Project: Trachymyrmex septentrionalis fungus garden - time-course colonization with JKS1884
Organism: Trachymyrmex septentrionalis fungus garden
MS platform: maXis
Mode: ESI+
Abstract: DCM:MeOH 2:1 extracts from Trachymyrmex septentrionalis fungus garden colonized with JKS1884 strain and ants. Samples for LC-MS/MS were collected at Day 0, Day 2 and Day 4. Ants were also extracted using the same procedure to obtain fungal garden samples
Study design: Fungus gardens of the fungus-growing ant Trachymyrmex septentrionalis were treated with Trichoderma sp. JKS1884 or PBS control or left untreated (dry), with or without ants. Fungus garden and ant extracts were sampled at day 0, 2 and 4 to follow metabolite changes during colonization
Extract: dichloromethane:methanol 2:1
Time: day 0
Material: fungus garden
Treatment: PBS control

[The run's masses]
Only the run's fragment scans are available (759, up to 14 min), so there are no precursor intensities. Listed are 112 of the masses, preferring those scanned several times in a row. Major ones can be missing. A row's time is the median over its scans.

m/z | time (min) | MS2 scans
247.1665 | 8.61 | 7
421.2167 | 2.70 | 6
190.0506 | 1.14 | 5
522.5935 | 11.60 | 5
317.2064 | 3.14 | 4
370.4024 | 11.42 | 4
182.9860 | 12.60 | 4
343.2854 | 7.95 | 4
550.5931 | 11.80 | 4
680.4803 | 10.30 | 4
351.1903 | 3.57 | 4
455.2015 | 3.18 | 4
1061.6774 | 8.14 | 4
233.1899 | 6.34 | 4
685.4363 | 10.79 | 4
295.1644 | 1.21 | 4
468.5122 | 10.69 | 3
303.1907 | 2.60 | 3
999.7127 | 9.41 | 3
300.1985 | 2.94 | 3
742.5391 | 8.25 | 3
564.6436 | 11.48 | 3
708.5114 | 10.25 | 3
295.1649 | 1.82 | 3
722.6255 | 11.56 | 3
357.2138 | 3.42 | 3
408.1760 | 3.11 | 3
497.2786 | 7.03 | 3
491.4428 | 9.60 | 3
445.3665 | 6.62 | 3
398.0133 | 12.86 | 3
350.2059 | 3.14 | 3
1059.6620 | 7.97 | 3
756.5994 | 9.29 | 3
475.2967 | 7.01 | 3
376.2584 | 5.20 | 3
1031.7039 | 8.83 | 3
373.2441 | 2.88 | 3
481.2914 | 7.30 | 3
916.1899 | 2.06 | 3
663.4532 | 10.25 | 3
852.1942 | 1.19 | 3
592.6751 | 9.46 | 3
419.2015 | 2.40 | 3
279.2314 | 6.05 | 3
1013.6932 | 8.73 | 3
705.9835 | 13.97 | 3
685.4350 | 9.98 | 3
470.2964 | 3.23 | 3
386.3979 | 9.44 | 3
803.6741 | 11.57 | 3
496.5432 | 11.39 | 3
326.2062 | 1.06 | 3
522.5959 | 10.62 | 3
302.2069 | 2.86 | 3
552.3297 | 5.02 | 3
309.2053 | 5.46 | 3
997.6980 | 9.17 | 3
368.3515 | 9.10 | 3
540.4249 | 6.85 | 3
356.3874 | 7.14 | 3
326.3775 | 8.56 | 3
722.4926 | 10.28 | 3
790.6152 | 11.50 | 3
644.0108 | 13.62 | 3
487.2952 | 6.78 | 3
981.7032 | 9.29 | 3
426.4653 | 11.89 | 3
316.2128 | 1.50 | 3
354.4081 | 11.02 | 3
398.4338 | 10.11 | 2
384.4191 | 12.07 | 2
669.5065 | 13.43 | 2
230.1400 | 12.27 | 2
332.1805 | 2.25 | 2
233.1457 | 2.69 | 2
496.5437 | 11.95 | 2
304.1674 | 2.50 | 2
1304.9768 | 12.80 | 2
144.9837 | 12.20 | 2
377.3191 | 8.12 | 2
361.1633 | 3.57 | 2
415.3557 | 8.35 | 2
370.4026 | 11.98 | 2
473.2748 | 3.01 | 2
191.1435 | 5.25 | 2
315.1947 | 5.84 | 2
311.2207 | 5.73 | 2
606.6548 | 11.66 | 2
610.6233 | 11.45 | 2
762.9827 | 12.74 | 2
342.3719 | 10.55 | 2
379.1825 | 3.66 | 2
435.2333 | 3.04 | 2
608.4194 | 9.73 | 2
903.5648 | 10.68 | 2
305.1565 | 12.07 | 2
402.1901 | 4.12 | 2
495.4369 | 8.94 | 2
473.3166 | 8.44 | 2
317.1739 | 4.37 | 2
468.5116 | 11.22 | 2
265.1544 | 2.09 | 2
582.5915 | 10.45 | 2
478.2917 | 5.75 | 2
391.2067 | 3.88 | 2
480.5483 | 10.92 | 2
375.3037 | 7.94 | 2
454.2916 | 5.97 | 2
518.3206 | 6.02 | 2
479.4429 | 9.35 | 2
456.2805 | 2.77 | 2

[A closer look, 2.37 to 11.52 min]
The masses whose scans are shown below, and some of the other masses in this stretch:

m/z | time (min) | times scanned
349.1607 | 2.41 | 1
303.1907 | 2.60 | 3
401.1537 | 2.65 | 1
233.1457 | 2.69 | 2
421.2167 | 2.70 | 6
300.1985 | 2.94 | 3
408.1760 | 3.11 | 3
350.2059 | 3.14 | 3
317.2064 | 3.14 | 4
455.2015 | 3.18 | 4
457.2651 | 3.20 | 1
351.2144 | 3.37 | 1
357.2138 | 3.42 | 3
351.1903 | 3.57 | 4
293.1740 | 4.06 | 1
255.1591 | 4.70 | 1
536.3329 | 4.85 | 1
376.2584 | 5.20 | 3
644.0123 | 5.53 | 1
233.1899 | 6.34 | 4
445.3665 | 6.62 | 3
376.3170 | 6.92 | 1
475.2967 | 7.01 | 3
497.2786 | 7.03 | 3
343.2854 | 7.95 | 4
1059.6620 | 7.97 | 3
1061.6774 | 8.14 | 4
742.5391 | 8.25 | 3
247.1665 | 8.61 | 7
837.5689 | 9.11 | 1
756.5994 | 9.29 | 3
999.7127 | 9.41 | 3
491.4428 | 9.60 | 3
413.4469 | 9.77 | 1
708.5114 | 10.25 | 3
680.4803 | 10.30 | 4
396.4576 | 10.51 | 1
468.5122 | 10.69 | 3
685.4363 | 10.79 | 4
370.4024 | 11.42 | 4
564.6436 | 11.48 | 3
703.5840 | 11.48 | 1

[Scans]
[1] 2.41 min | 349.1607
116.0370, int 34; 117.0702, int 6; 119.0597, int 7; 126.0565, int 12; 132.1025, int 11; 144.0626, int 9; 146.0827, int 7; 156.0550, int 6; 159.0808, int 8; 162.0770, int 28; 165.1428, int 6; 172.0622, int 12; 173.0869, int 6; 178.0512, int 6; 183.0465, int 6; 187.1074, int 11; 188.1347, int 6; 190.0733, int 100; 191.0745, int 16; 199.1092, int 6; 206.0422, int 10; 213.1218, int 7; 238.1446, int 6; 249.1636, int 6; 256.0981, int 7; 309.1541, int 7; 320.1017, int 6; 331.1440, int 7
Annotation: Fragments with one fitting formula: 146.0827 C6H12NO3+, 126.0565 C6H8NO2+, 117.0702 C9H9+.

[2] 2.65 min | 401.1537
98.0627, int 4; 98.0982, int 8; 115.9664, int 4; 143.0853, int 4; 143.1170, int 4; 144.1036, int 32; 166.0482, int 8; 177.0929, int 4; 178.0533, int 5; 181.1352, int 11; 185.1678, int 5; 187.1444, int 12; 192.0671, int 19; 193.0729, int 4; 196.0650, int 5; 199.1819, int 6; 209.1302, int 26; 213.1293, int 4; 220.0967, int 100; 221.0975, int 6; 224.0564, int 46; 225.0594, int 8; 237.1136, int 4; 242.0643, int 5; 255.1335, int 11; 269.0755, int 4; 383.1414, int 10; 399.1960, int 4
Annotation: Best ion formula, uncertain: C17H25N2O9+.
Peaks:
  237.1136 C13H17O4+ loss of C4H8N2O5
  224.0564 C10H10NO5+ loss of C7H15NO4
  220.0967 C12H14NO3+ loss of C5H11NO6
  209.1302 C11H17N2O2+ loss of C6H8O7
  192.0671 C10H10NO3+
  187.1444 C9H19N2O2+
  181.1352 C10H17N2O+
  177.0929 C11H13O2+
  144.1036 C7H14NO2+
  143.0853 C11H11+

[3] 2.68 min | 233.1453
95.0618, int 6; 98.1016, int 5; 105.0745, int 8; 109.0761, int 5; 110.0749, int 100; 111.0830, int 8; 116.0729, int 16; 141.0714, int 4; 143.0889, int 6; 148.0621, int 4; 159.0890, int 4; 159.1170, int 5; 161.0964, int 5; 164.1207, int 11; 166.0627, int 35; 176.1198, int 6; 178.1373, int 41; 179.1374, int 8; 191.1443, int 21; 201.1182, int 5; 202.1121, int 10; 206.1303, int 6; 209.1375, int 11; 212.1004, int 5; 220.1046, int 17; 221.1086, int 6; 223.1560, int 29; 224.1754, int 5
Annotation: Unknown.

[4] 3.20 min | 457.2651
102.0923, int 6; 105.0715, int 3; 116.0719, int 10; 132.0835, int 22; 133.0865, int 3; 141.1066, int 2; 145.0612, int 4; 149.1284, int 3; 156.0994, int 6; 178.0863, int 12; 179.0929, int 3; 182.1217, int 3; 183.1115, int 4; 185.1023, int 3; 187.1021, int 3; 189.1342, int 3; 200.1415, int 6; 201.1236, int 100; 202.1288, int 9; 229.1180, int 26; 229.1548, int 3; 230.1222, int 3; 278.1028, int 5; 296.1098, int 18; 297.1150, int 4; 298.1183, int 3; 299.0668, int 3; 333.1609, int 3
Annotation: Best ion formula, uncertain: C21H37N4O7+.
Peaks:
  229.1180 C10H17N2O4+
  201.1236 C9H17N2O3+
  178.0863 C10H12NO2+
  116.0719 C5H10NO2+
  102.0923 C5H12NO+

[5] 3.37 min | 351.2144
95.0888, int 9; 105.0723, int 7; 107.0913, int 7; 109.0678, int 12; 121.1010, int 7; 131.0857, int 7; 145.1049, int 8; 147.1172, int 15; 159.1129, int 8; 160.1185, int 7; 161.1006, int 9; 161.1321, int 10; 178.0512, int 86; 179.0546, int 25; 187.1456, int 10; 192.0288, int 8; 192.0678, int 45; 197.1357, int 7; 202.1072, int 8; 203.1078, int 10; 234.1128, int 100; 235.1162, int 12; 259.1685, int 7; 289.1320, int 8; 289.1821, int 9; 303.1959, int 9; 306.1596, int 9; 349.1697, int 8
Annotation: Best ion formula, uncertain: C20H31O5+. A better scan would help confirm this. Some main peaks are unassigned, so the spectrum may be mixed.

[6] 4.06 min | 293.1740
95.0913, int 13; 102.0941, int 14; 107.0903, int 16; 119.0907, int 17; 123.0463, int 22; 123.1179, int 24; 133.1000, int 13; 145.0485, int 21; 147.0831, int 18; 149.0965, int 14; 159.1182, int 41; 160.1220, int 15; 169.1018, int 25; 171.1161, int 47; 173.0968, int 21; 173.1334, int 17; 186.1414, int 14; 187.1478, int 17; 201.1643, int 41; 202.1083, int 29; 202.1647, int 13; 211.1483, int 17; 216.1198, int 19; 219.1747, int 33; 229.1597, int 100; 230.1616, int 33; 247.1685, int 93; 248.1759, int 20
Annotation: The ion is C17H25O4+. A better scan would help confirm this.

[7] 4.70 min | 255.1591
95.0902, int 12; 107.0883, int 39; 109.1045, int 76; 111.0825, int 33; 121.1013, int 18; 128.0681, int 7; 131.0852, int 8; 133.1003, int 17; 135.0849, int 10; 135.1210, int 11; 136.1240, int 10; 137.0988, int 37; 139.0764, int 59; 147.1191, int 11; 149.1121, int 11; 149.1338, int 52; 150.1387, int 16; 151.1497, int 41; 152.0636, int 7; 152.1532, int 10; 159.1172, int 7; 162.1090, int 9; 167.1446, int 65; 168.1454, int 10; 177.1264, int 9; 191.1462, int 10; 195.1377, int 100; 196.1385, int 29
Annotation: The ion is C14H23O4+. A better scan would help confirm this.
Peaks:
  195.1377 C12H19O2+ loss of C2H4O2
  167.1446 C11H19O+ loss of C3H4O3
  159.1172 C12H15+
  151.1497 C11H19+ loss of C3H4O4
  149.1338 C11H17+ loss of C3H6O4
  139.0764 C8H11O2+ loss of C6H12O2
  131.0852 C10H11+
  121.1013 C9H13+ loss of C5H10O4

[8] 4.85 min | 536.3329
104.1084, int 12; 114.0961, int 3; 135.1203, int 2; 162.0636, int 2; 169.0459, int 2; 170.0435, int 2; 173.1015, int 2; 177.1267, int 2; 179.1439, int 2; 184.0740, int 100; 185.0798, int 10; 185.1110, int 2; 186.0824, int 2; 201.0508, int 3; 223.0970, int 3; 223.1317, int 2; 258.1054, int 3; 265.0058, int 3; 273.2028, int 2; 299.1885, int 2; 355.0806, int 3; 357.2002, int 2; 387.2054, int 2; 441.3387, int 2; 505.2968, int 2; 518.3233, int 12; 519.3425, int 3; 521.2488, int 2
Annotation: Likely formula C26H50NO8P ([M+H]+, ion C26H51NO8P+).
Peaks:
  518.3233 C26H49NO7P+ loss of H2O
  184.0740 C5H15NO4P+
  104.1084 C5H14NO+

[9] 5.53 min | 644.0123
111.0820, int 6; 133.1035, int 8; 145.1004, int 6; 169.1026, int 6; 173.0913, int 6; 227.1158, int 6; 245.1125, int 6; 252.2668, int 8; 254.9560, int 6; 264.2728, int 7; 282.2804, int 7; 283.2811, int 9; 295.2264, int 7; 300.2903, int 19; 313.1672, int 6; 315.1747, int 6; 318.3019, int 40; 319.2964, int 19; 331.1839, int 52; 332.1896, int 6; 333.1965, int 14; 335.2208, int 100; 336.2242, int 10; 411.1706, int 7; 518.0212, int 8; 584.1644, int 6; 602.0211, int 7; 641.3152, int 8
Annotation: Fragments with one fitting formula: 169.1026 C13H13+, 111.0820 C7H11O+.

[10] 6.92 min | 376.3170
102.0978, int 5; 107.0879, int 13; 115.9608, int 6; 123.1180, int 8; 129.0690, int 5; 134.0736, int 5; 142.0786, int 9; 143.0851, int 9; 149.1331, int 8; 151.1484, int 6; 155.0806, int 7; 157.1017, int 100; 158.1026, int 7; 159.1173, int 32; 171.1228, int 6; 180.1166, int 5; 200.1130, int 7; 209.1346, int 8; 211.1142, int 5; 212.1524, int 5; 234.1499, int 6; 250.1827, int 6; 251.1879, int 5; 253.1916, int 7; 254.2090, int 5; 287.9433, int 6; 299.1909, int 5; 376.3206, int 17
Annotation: Fragments with one fitting formula: 159.1173 C12H15+, 157.1017 C12H13+, 151.1484 C11H19+, 149.1331 C11H17+, 123.1180 C9H15+.

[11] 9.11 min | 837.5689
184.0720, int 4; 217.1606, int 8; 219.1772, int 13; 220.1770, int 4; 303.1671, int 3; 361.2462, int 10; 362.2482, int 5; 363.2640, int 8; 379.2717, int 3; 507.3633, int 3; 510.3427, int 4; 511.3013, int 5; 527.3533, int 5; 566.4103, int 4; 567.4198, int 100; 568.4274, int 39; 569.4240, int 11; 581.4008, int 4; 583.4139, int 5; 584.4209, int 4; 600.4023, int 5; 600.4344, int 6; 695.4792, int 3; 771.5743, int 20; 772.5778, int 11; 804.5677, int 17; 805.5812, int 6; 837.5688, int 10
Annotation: Best ion formula, uncertain: C44H83N2NaO9P+. Another ion of the same compound would help confirm this.
Peaks:
  837.5688 C44H83N2NaO9P+ (precursor)
  361.2462 C19H34N2NaO3+
  217.1606 C15H21O+

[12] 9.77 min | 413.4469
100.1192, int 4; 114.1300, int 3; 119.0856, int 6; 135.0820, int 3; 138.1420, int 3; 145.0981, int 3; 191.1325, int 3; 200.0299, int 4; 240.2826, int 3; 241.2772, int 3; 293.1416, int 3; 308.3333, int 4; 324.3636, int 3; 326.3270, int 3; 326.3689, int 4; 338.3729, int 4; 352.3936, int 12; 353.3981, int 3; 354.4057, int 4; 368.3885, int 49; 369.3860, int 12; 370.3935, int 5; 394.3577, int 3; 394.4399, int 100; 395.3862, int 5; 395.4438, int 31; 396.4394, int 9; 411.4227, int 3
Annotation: Best ion formula, uncertain: C26H57N2O+. Another ion of the same compound would help confirm this. Some main peaks are unassigned, so the spectrum may be mixed.

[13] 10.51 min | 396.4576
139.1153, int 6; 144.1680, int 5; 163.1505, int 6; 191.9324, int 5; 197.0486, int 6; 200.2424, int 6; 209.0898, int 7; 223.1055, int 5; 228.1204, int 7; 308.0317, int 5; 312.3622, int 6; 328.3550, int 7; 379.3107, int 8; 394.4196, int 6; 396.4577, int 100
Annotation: Best ion formula, uncertain: C27H58N+. A better scan would help confirm this.

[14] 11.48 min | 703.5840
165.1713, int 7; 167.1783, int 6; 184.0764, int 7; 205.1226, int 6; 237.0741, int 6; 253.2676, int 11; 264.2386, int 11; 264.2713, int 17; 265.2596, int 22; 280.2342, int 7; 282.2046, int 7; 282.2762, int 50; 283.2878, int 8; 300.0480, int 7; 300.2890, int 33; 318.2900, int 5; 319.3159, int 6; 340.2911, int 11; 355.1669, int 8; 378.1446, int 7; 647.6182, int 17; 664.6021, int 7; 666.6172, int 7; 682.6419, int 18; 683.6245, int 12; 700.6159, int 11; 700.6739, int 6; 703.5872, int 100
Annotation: Best ion formula, uncertain: C39H79N2O8+.

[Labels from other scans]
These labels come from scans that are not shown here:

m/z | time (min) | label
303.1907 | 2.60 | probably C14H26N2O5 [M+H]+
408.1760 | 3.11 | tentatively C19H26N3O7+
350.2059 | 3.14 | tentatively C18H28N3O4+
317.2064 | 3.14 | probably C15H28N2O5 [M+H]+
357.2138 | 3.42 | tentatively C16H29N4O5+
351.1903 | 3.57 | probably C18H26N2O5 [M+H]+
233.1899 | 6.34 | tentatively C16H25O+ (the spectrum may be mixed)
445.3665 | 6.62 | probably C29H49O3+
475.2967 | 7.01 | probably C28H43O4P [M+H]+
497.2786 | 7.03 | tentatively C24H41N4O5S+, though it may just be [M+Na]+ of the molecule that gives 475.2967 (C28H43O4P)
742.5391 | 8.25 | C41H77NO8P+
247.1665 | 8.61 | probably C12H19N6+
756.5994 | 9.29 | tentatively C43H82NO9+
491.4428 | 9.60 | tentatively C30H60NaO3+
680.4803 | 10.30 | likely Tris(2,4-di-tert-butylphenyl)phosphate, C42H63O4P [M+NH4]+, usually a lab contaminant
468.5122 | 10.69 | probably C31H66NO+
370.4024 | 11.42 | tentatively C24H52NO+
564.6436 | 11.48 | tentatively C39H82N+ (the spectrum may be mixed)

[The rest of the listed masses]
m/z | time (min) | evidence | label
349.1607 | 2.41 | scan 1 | not assigned
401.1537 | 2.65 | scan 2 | tentatively C17H25N2O9+
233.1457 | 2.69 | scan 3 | not assigned
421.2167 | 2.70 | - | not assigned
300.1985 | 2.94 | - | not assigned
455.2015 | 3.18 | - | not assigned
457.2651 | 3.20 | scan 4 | tentatively C21H37N4O7+
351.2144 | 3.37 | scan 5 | tentatively C20H31O5+ (the spectrum may be mixed)
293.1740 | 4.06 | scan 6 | probably C17H25O4+
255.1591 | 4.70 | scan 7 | probably C14H23O4+
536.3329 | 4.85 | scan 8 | probably C26H50NO8P [M+H]+
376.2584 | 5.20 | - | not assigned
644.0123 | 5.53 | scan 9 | not assigned
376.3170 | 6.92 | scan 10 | not assigned
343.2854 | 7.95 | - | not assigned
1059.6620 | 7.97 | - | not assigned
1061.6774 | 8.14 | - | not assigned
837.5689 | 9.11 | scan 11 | tentatively C44H83N2NaO9P+
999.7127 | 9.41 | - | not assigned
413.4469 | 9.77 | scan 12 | tentatively C26H57N2O+ (the spectrum may be mixed)
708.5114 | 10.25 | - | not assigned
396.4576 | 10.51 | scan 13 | tentatively C27H58N+
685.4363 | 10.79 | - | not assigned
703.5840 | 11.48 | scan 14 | tentatively C39H79N2O8+